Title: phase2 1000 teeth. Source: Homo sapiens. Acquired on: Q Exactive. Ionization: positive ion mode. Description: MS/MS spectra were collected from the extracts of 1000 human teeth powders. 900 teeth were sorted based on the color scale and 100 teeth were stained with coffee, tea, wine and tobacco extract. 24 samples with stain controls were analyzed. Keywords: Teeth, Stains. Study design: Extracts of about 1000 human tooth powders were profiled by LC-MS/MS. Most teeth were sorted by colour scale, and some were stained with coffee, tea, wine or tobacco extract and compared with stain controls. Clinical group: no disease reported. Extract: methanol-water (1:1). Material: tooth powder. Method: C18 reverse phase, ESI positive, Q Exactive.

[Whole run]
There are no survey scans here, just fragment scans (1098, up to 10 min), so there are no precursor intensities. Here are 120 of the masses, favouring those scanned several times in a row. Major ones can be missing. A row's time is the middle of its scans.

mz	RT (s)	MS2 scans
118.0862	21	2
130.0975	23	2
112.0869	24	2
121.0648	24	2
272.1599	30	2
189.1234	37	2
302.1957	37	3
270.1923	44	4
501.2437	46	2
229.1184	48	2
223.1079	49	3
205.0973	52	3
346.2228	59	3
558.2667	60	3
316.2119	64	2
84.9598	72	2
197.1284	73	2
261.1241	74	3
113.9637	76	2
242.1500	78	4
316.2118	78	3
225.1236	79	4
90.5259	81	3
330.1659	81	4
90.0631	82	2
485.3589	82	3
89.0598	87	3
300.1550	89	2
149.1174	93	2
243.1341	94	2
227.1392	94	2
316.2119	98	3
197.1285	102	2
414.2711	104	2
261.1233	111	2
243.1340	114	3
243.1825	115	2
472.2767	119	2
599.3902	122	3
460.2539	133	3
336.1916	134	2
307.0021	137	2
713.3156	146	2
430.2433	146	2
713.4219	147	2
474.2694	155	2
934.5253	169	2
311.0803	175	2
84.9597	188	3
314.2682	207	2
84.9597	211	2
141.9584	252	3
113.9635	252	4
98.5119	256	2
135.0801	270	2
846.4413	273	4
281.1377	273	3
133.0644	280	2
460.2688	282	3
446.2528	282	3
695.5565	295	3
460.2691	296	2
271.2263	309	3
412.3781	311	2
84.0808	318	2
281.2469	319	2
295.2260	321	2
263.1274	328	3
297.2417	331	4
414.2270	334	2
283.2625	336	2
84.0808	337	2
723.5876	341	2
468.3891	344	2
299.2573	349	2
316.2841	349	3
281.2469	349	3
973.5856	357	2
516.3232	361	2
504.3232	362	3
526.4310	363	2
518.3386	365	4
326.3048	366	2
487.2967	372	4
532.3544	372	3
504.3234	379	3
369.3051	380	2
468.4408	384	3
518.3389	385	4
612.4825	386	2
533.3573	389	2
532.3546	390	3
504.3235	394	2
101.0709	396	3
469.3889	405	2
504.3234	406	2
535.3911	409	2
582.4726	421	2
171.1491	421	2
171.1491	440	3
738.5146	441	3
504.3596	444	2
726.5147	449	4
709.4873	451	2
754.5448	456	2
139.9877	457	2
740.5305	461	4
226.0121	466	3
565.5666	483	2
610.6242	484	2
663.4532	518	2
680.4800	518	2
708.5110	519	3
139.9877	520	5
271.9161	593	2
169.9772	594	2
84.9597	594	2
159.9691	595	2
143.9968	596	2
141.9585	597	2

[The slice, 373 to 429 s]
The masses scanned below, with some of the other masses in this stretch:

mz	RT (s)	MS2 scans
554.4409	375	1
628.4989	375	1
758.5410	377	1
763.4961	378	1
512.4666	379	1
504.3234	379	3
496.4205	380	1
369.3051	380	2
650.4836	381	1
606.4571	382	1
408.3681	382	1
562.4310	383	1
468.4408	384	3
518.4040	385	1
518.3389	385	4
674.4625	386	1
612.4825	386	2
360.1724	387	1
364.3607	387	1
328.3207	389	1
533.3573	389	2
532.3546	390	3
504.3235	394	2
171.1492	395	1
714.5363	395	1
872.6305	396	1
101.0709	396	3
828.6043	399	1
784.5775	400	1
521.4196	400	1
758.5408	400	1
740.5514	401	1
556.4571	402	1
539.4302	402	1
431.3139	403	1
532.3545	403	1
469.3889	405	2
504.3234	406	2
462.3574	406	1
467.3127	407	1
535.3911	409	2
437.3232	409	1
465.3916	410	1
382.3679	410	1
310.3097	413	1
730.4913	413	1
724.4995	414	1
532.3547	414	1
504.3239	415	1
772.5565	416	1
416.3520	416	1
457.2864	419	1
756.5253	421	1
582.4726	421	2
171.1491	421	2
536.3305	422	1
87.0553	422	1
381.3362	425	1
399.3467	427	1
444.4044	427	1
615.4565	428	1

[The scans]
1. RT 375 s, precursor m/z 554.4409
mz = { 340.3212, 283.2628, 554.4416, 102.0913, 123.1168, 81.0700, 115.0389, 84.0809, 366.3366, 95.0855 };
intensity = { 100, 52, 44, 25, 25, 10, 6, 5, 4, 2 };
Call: Ion formula C32H60NO6+; adduct and structure open. Likely class: Fatty Acyls.
Peaks:
- 81.0700 = C6H9+
- 84.0809 = C5H10N+
- 102.0913 = C5H12NO+
- 115.0389 = C5H7O3+
- 123.1168 = C9H15+
- 283.2628 = C18H35O2+
- 340.3212 = C21H42NO2+
- 366.3366 = C23H44NO2+
- 554.4416 = C32H60NO6+ (precursor)

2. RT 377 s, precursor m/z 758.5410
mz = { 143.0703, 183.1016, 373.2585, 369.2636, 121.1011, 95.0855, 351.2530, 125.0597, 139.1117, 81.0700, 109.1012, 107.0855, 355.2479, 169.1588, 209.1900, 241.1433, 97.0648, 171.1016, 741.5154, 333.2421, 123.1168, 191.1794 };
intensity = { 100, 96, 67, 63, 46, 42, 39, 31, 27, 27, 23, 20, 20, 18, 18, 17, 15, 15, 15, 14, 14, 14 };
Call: C41H76NO11+; most likely C41H72O11 as [M+NH4]+. No structure assigned.
Peaks:
- 81.0700 = C6H9+
- 95.0855 = C7H11+
- 97.0648 = C6H9O+
- 107.0855 = C8H11+
- 109.1012 = C8H13+
- 121.1011 = C9H13+
- 123.1168 = C9H15+
- 125.0597 = C7H9O2+
- 139.1117 = C9H15O+
- 143.0703 = C7H11O3+
- 169.1588 = C11H21O+
- 171.1016 = C9H15O3+
- 183.1016 = C10H15O3+
- 191.1794 = C14H23+
- 209.1900 = C14H25O+
- 241.1433 = C13H21O4+
- 333.2421 = C21H33O3+
- 351.2530 = C21H35O4+
- 355.2479 = C20H35O5+
- 369.2636 = C21H37O5+
- 373.2585 = C20H37O6+
- 741.5154 = C41H73O11+ loss of NH3

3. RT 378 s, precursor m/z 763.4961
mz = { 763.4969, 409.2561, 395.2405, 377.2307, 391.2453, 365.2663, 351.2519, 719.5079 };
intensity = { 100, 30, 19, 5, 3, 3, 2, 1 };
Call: Appears at about the same time as scan 2, and the two masses fit one molecule, C41H72O11, as [M+NH4]+ there and [M+Na]+ here. The ion is then C41H72NaO11+.
Peaks:
- 365.2663 = C20H38NaO4+
- 391.2453 = C21H36NaO5+
- 719.5079 = C40H72NaO9+ loss of CO2
- 763.4969 = C41H72NaO11+ (precursor)

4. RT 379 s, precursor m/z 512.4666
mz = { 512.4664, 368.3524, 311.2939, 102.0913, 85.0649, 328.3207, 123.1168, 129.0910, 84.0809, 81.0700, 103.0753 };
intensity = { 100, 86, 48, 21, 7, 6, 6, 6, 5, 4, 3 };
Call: Ion formula C31H62NO4+; adduct and structure open. Likely class: Fatty Acyls.
Peaks:
- 81.0700 = C6H9+
- 84.0809 = C5H10N+
- 85.0649 = C5H9O+
- 102.0913 = C5H12NO+
- 123.1168 = C9H15+
- 129.0910 = C7H13O2+
- 311.2939 = C20H39O2+
- 328.3207 = C20H42NO2+
- 368.3524 = C23H46NO2+
- 512.4664 = C31H62NO4+ (precursor)

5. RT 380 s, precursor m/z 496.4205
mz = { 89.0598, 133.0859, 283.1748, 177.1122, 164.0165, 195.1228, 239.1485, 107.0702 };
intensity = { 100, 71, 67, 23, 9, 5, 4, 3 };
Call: C26H58NO7+; most likely C26H54O7 as [M+NH4]+. No structure assigned.
Peaks:
- 195.1228 = C8H19O5+
- 239.1485 = C10H23O6+
- 283.1748 = C12H27O7+

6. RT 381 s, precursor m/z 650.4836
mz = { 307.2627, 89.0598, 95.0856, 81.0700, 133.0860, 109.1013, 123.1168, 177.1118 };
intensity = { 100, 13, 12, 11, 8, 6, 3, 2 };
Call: C34H68NO10+; most likely C34H64O10 as [M+NH4]+. No structure assigned.
Possible structures for C34H64O10 [M+NH4]+ (probability):
- CCCCCC=CCC=CCCCCCCCC(=O)OCCOCCOCCOCCOCCOCCOCCOCCO (in silico): 19%
- something else: 81%
Peaks:
- 81.0700 = C6H9+
- 95.0856 = C7H11+
- 109.1013 = C8H13+
- 307.2627 = C20H35O2+

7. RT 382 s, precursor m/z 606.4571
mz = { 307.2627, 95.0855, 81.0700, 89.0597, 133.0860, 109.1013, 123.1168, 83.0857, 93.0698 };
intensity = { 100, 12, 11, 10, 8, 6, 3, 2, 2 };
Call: C32H64NO9+; most likely C32H60O9 as [M+NH4]+. No structure assigned. Likely class: Fatty Acyls.
Possible structures for C32H60O9 [M+NH4]+ (probability):
- CCCCCC=CCC=CCCCCCCCC(=O)OCCOCCOCCOCCOCCOCCOCCO (in silico): 18%
- something else: 82%
Peaks:
- 81.0700 = C6H9+
- 95.0855 = C7H11+
- 109.1013 = C8H13+
- 307.2627 = C20H35O2+

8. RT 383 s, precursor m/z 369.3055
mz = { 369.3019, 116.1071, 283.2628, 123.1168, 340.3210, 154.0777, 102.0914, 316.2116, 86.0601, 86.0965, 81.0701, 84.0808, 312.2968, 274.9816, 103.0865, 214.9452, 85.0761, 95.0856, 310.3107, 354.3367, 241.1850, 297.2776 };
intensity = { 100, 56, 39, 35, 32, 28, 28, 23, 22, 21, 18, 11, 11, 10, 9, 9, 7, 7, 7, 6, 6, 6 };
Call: Small ions: 123.1168 C9H15+, 103.0865 C4H11N2O+, 95.0856 C7H11+, 86.0965 C5H12N+, 86.0601 C4H8NO+, 85.0761 C4H9N2+, 84.0808 C5H10N+, 81.0701 C6H9+. Possible markers: 86.0965 (leucine or isoleucine immonium), 84.0808 (lysine or pipecolate immonium). No formula scored well. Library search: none.

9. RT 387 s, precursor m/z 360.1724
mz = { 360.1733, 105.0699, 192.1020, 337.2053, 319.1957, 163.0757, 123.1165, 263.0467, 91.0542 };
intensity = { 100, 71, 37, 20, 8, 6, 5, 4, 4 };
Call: Small ions: 123.1165 C9H15+, 105.0699 C8H9+, 91.0542 C7H7+. Tentative formulas, best first: C20H27NO3P+, score 0.50; C21H27ClNO2+, score 0.31. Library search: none.

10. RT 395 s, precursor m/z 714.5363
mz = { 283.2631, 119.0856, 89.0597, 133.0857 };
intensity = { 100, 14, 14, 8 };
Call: Tentatively CCCCCCCCCCCCCCCC(=O)OCCOCCOCCOCCOCCOCCOCCOCCOCCOCCO or a related isomer (C36H72O12, [M+NH4]+). A better scan would help confirm this.
Peaks:
- 89.0597 = C4H9O2+
- 119.0856 = C9H11+
- 133.0857 = C6H13O3+
- 283.2631 = C18H35O2+

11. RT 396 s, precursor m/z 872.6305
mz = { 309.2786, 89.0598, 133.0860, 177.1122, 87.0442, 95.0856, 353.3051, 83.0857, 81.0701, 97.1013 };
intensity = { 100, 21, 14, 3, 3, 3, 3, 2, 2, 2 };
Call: C44H90NO15+; most likely C44H86O15 as [M+NH4]+. No structure assigned.
Possible structures for C44H86O15 [M+NH4]+ (probability):
- CCCCCCCCC=CCCCCCCCC(=O)OCCOCCOCCOCCOCCOCCOCCOCCOCCOCCOCCOCCOCCO (in silico): 20%
- something else: 80%
Peaks:
- 89.0598 = C4H9O2+
- 133.0860 = C6H13O3+
- 309.2786 = C20H37O2+

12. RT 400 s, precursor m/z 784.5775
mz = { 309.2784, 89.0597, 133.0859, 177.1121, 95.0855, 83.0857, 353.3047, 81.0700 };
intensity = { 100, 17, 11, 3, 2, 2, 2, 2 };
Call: C40H82NO13+; most likely C40H78O13 as [M+NH4]+. No structure assigned.
Possible structures for C40H78O13 [M+NH4]+ (probability):
- CCCCCCCCC=CCCCCCCCC(=O)OCCOCCOCCOCCOCCOCCOCCOCCOCCOCCOCCO (in silico): 20%
- something else: 80%
Peaks:
- 89.0597 = C4H9O2+
- 133.0859 = C6H13O3+
- 309.2784 = C20H37O2+

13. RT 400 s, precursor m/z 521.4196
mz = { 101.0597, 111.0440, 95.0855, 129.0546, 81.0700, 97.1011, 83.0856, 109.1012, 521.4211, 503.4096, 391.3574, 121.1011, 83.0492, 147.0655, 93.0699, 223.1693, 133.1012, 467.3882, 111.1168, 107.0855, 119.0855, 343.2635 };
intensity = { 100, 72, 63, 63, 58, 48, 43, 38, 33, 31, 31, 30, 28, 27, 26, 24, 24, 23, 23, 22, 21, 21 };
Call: Best ion formula, uncertain: C32H57O5+.
Peaks:
- 81.0700 = C6H9+
- 83.0492 = C5H7O+
- 83.0856 = C6H11+
- 93.0699 = C7H9+
- 95.0855 = C7H11+
- 97.1011 = C7H13+
- 101.0597 = C5H9O2+
- 107.0855 = C8H11+
- 109.1012 = C8H13+
- 111.0440 = C6H7O2+
- 111.1168 = C8H15+
- 119.0855 = C9H11+
- 121.1011 = C9H13+
- 129.0546 = C6H9O3+
- 133.1012 = C10H13+
- 147.0655 = C6H11O4+
- 223.1693 = C14H23O2+
- 391.3574 = C26H47O2+
- 467.3882 = C32H51O2+ loss of 3 H2O
- 503.4096 = C32H55O4+ loss of H2O
- 521.4211 = C32H57O5+ (precursor)

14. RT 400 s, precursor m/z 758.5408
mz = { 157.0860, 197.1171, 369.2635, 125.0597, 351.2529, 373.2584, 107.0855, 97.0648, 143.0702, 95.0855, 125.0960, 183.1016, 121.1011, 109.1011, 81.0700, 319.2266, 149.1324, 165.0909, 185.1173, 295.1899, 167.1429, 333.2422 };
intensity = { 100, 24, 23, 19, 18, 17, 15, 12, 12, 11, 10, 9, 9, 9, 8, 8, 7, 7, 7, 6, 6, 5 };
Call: C41H76NO11+; most likely C41H72O11 as [M+NH4]+. No structure assigned.
Peaks:
- 81.0700 = C6H9+
- 95.0855 = C7H11+
- 97.0648 = C6H9O+
- 107.0855 = C8H11+
- 109.1011 = C8H13+
- 121.1011 = C9H13+
- 125.0597 = C7H9O2+
- 125.0960 = C8H13O+
- 143.0702 = C7H11O3+
- 149.1324 = C11H17+
- 157.0860 = C8H13O3+
- 165.0909 = C10H13O2+
- 167.1429 = C11H19O+
- 183.1016 = C10H15O3+
- 185.1173 = C10H17O3+
- 197.1171 = C11H17O3+
- 295.1899 = C17H27O4+
- 319.2266 = C20H31O3+
- 333.2422 = C21H33O3+
- 351.2529 = C21H35O4+
- 369.2635 = C21H37O5+
- 373.2584 = C20H37O6+

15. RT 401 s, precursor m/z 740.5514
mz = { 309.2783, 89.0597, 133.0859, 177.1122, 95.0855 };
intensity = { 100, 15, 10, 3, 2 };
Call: C38H78NO12+; most likely C38H74O12 as [M+NH4]+. No structure assigned.
Possible structures for C38H74O12 [M+NH4]+ (probability):
- CCCCCCCCC=CCCCCCCCC(=O)OCCOCCOCCOCCOCCOCCOCCOCCOCCOCCO (in silico): 22%
- something else: 78%
Peaks:
- 89.0597 = C4H9O2+
- 133.0859 = C6H13O3+
- 309.2783 = C20H37O2+

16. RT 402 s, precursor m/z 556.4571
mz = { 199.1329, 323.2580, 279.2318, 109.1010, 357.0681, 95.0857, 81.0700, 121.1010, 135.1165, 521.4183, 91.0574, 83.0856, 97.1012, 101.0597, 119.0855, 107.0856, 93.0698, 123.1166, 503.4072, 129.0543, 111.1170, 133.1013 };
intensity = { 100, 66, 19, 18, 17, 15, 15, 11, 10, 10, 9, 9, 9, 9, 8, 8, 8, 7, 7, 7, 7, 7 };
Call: C32H62NO6+; most likely C32H58O6 as [M+NH4]+. No structure assigned.
Peaks:
- 81.0700 = C6H9+
- 83.0856 = C6H11+
- 93.0698 = C7H9+
- 95.0857 = C7H11+
- 97.1012 = C7H13+
- 101.0597 = C5H9O2+
- 107.0856 = C8H11+
- 109.1010 = C8H13+
- 111.1170 = C8H15+
- 119.0855 = C9H11+
- 121.1010 = C9H13+
- 123.1166 = C9H15+
- 129.0543 = C6H9O3+
- 133.1013 = C10H13+
- 135.1165 = C10H15+
- 199.1329 = C11H19O3+
- 279.2318 = C18H31O2+
- 323.2580 = C20H35O3+
- 503.4072 = C32H55O4+ loss of 2 H2O + NH3
- 521.4183 = C32H57O5+ loss of H2O + NH3

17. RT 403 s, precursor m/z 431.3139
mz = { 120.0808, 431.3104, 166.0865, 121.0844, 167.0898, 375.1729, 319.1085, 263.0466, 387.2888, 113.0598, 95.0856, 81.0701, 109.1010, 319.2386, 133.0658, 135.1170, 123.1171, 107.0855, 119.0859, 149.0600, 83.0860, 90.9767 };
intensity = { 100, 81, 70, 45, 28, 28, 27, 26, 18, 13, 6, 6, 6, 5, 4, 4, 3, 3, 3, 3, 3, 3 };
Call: Small ions: 120.0808 C8H10N+, 109.1010 C8H13+, 95.0856 C7H11+, 81.0701 C6H9+. Possible markers: 120.0808 (phenylalanine immonium). No formula scored well. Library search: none.

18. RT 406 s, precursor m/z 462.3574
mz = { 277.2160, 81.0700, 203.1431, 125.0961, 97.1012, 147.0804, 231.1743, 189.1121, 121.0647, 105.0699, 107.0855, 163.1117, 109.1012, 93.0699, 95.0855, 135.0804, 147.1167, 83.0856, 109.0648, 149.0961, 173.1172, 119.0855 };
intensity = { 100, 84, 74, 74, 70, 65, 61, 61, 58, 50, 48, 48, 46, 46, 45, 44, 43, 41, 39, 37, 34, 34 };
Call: Tentative formulas, best first: C28H48NO4+, score 0.80. Top candidate: [M+H]+ of C28H47NO4. If C28H48NO4+: assigned ions: 277.2160 C18H29O2+, 231.1743 C16H23O+, 203.1431 C14H19O+, 189.1121 C9H17O4+, 173.1172 C9H17O3+, 163.1117 C11H15O+, 149.0961 C10H13O+, 147.1167 C11H15+, 147.0804 C10H11O+, 135.0804 C9H11O+, 125.0961 C8H13O+, 121.0647 C8H9O+, 119.0855 C9H11+, 109.1012 C8H13+, 109.0648 C7H9O+, 107.0855 C8H11+, 105.0699 C8H9+, 97.1012 C7H13+, 95.0855 C7H11+, 93.0699 C7H9+, 83.0856 C6H11+, 81.0700 C6H9+. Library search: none.

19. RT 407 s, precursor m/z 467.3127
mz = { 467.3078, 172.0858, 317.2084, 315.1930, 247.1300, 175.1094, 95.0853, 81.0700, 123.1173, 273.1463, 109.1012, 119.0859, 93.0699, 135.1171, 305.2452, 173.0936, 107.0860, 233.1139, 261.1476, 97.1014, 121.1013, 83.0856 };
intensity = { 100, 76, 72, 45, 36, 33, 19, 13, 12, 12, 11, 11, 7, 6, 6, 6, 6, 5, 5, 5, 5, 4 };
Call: Small ions: 135.1171 C10H15+, 123.1173 C9H15+, 121.1013 C9H13+, 119.0859 C9H11+, 109.1012 C8H13+, 107.0860 C8H11+, 97.1014 C7H13+, 95.0853 C7H11+, 93.0699 C7H9+, 83.0856 C6H11+, 81.0700 C6H9+. No formula scored well. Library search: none.

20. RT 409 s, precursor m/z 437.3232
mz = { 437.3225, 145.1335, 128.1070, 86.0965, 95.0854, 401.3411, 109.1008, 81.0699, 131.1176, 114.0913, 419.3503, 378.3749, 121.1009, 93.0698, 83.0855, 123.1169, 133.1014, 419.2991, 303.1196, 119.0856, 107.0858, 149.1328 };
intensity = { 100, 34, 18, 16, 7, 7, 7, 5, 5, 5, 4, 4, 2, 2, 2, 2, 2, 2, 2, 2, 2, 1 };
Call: Small ions: 133.1014 C10H13+, 123.1169 C9H15+, 121.1009 C9H13+, 109.1008 C8H13+, 95.0854 C7H11+, 93.0698 C7H9+, 86.0965 C5H12N+, 83.0855 C6H11+, 81.0699 C6H9+. Possible markers: 86.0965 (leucine or isoleucine immonium). No formula scored well. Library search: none.

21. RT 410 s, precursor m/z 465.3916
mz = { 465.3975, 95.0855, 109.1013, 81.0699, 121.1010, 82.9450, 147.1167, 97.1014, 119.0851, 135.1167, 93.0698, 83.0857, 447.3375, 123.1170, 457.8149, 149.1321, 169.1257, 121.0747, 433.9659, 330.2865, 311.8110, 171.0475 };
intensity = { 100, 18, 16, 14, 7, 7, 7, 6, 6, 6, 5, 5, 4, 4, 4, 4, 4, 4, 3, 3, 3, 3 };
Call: Small ions: 149.1321 C11H17+, 147.1167 C11H15+, 135.1167 C10H15+, 123.1170 C9H15+, 121.1010 C9H13+, 119.0851 C9H11+, 109.1013 C8H13+, 97.1014 C7H13+, 95.0855 C7H11+, 93.0698 C7H9+, 83.0857 C6H11+, 81.0699 C6H9+. Tentative formulas, best first: C29H53O4+, score 0.21. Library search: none.

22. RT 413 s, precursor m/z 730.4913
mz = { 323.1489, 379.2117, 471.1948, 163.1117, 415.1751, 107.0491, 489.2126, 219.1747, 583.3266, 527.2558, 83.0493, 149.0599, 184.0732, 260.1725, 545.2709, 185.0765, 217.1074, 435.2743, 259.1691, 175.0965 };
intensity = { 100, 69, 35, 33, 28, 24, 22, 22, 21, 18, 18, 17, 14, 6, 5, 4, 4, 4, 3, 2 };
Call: C42H68NO9+; most likely C42H64O9 as [M+NH4]+. No structure assigned.
Possible structures for C42H64O9 [M+NH4]+ (probability):
- CCC(=O)OCC(CO)(COC(=O)CCc1cc(C(C)(C)C)c(O)c(C(C)(C)C)c1)COC(=O)CCc1cc(C(C)(C)C)c(O)c(C(C)(C)C)c1 (in silico): 12%
- CC(C)(C)c1cc(CCC(=O)OCC(CO)(COCC2CO2)COC(=O)CCc2cc(C(C)(C)C)c(O)c(C(C)(C)C)c2)cc(C(C)(C)C)c1O (in silico): 8%
- something else: 80%
Peaks:
- 83.0493 = C5H7O+
- 107.0491 = C7H7O+
- 149.0599 = C9H9O2+
- 163.1117 = C11H15O+
- 217.1074 = C10H17O5+
- 219.1747 = C15H23O+
- 323.1489 = C17H23O6+
- 379.2117 = C21H31O6+
- 415.1751 = C23H27O7+
- 489.2126 = C26H33O9+

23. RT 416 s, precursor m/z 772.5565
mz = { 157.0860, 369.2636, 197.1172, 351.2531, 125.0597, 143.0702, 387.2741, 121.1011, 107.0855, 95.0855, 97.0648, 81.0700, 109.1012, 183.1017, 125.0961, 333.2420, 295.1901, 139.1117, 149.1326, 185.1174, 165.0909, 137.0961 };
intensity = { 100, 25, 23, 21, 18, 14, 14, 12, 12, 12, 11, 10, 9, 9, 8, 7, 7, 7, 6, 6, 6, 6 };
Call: Small ions: 149.1326 C11H17+, 121.1011 C9H13+, 109.1012 C8H13+, 107.0855 C8H11+, 95.0855 C7H11+, 81.0700 C6H9+. No formula scored well. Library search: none.

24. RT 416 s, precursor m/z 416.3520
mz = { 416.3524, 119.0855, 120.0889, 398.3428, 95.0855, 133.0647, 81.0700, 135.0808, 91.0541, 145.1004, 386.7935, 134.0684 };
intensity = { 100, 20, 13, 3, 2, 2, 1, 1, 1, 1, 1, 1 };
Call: [M+H]+ of C27H45NO2; best candidate, uncertain: Hupehenine, CC1CCC2C(C)C3CCC4C(CC5C4CC(O)C4CC(O)CCC45C)C3CN2C1. Likely class: Steroids and steroid derivatives.
Possible structures for C27H45NO2 [M+H]+ (probability):
- Hupehenine, CC1CCC2C(C)C3CCC4C(CC5C4CC(O)C4CC(O)CCC45C)C3CN2C1: 54%
- CC1CCC2C(C)C3CCC4C(CC5C4CCC4(O)CC(O)CCC54C)C3CN2C1: 8%
- CC1CC(C)C2CC3CCC4C(CC5C4CC(O)C4CC(O)CCC45C)C3CN2C1: 4%
- CC1CCC(C(C)C2C(O)CC3C4CCC5CC(O)CCC5(C)C4CCC32C)=NC1: 4%
- something else: 30%
Peaks:
- 81.0700 = C6H9+
- 95.0855 = C7H11+
- 119.0855 = C9H11+
- 133.0647 = C9H9O+
- 398.3428 = C27H44NO+ loss of H2O
- 416.3524 = C27H46NO2+ (precursor)

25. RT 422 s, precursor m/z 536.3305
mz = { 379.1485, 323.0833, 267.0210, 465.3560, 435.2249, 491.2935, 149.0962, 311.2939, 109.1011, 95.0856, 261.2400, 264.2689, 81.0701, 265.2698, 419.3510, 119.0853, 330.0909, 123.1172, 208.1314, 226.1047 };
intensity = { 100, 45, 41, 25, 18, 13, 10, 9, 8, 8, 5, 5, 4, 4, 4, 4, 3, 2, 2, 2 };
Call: Small ions: 109.1011 C8H13+, 95.0856 C7H11+. No formula scored well. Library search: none.

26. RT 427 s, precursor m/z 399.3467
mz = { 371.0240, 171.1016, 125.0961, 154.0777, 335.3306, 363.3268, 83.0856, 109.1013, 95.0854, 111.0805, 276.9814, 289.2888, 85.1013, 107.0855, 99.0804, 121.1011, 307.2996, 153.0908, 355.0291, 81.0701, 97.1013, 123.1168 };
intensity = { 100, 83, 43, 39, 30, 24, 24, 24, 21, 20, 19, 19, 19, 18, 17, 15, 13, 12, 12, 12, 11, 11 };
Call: C24H47O4+; most likely C24H46O4 as [M+H]+. No structure assigned.
Peaks:
- 81.0701 = C6H9+
- 83.0856 = C6H11+
- 85.1013 = C6H13+
- 95.0854 = C7H11+
- 97.1013 = C7H13+
- 99.0804 = C6H11O+
- 107.0855 = C8H11+
- 109.1013 = C8H13+
- 111.0805 = C7H11O+
- 121.1011 = C9H13+
- 123.1168 = C9H15+
- 125.0961 = C8H13O+
- 153.0908 = C9H13O2+
- 171.1016 = C9H15O3+
- 289.2888 = C21H37+
- 307.2996 = C21H39O+ loss of C3H8O3
- 335.3306 = C23H43O+ loss of CH2O2 + H2O
- 363.3268 = C24H43O2+ loss of 2 H2O

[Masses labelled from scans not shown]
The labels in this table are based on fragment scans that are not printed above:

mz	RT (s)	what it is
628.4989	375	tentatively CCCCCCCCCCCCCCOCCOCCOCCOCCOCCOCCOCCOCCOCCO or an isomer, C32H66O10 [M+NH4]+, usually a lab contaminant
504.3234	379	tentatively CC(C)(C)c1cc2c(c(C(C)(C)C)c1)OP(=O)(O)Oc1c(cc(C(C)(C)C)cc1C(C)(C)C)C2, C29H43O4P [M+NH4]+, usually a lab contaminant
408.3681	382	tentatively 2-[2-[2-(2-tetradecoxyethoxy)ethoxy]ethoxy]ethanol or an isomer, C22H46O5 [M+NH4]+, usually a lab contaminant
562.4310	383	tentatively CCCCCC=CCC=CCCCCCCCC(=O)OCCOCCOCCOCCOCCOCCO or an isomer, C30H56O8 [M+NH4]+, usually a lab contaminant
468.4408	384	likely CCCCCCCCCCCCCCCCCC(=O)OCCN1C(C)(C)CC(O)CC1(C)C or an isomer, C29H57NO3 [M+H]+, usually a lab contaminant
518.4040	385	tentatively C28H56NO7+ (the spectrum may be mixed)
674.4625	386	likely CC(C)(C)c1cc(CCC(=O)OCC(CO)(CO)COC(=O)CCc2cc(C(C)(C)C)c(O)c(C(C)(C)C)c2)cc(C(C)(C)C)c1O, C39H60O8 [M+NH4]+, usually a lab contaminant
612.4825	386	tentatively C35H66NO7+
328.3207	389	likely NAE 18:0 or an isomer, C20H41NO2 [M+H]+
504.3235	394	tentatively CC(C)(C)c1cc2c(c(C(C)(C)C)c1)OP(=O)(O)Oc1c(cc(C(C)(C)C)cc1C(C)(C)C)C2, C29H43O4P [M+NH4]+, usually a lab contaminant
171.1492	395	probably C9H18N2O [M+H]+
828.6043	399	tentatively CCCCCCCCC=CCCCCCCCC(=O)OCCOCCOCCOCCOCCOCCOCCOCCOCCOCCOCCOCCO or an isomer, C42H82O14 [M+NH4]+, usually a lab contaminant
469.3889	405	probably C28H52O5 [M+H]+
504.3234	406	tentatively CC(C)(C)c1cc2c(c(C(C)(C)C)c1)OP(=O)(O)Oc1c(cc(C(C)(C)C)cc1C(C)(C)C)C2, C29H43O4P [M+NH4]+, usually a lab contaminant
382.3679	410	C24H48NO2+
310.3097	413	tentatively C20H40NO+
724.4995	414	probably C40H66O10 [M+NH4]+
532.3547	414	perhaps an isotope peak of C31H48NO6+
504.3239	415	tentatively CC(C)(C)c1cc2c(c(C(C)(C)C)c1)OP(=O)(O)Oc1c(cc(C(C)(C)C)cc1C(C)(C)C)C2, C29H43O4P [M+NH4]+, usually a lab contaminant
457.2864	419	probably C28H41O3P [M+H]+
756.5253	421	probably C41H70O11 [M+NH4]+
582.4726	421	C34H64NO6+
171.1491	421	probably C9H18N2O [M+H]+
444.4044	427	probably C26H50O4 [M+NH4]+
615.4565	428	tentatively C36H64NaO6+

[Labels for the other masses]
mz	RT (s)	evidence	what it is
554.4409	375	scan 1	C32H60NO6+
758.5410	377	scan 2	probably C41H72O11 [M+NH4]+
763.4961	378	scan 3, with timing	probably [M+Na]+ of the molecule that gives 758.5410 (C41H72O11)
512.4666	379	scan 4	C31H62NO4+
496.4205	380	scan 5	probably C26H54O7 [M+NH4]+
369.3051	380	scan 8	not assigned
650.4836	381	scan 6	probably C34H64O10 [M+NH4]+
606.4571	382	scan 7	probably C32H60O9 [M+NH4]+
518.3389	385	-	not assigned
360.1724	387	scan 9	not assigned
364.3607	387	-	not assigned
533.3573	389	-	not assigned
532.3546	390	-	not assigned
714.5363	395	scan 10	tentatively CCCCCCCCCCCCCCCC(=O)OCCOCCOCCOCCOCCOCCOCCOCCOCCOCCO or an isomer, C36H72O12 [M+NH4]+, usually a lab contaminant
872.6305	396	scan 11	probably C44H86O15 [M+NH4]+
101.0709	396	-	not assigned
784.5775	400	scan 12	probably C40H78O13 [M+NH4]+
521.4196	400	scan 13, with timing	probably [M+H-H2O]+ of the molecule that gives 556.4571 (C32H58O6)
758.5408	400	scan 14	probably C41H72O11 [M+NH4]+
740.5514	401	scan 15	probably C38H74O12 [M+NH4]+
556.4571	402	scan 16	probably C32H58O6 [M+NH4]+
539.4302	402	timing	probably [M+H]+ of the molecule that gives 556.4571 (C32H58O6)
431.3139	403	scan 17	not assigned
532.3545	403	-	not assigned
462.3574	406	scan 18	not assigned
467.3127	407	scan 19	not assigned
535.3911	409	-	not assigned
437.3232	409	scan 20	not assigned
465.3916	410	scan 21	not assigned
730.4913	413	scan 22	probably C42H64O9 [M+NH4]+
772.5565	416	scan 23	not assigned
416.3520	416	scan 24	tentatively Hupehenine, C27H45NO2 [M+H]+
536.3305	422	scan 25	not assigned
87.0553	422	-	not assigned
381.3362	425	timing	probably [M+H-H2O]+ of the molecule that gives 399.3467 (C24H46O4)
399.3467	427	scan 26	probably C24H46O4 [M+H]+

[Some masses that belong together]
- At 377 s, 2 masses probably come from one molecule, C41H72O11: 758.5410 [M+NH4]+ and 763.4961 [M+Na]+.
- At 402 s, 3 masses probably come from one molecule, C32H58O6: 556.4571 [M+NH4]+, 539.4302 [M+H]+ and 521.4196 [M+H-H2O]+.
- At 427 s, 2 masses probably come from one molecule, C24H46O4: 399.3467 [M+H]+ and 381.3362 [M+H-H2O]+.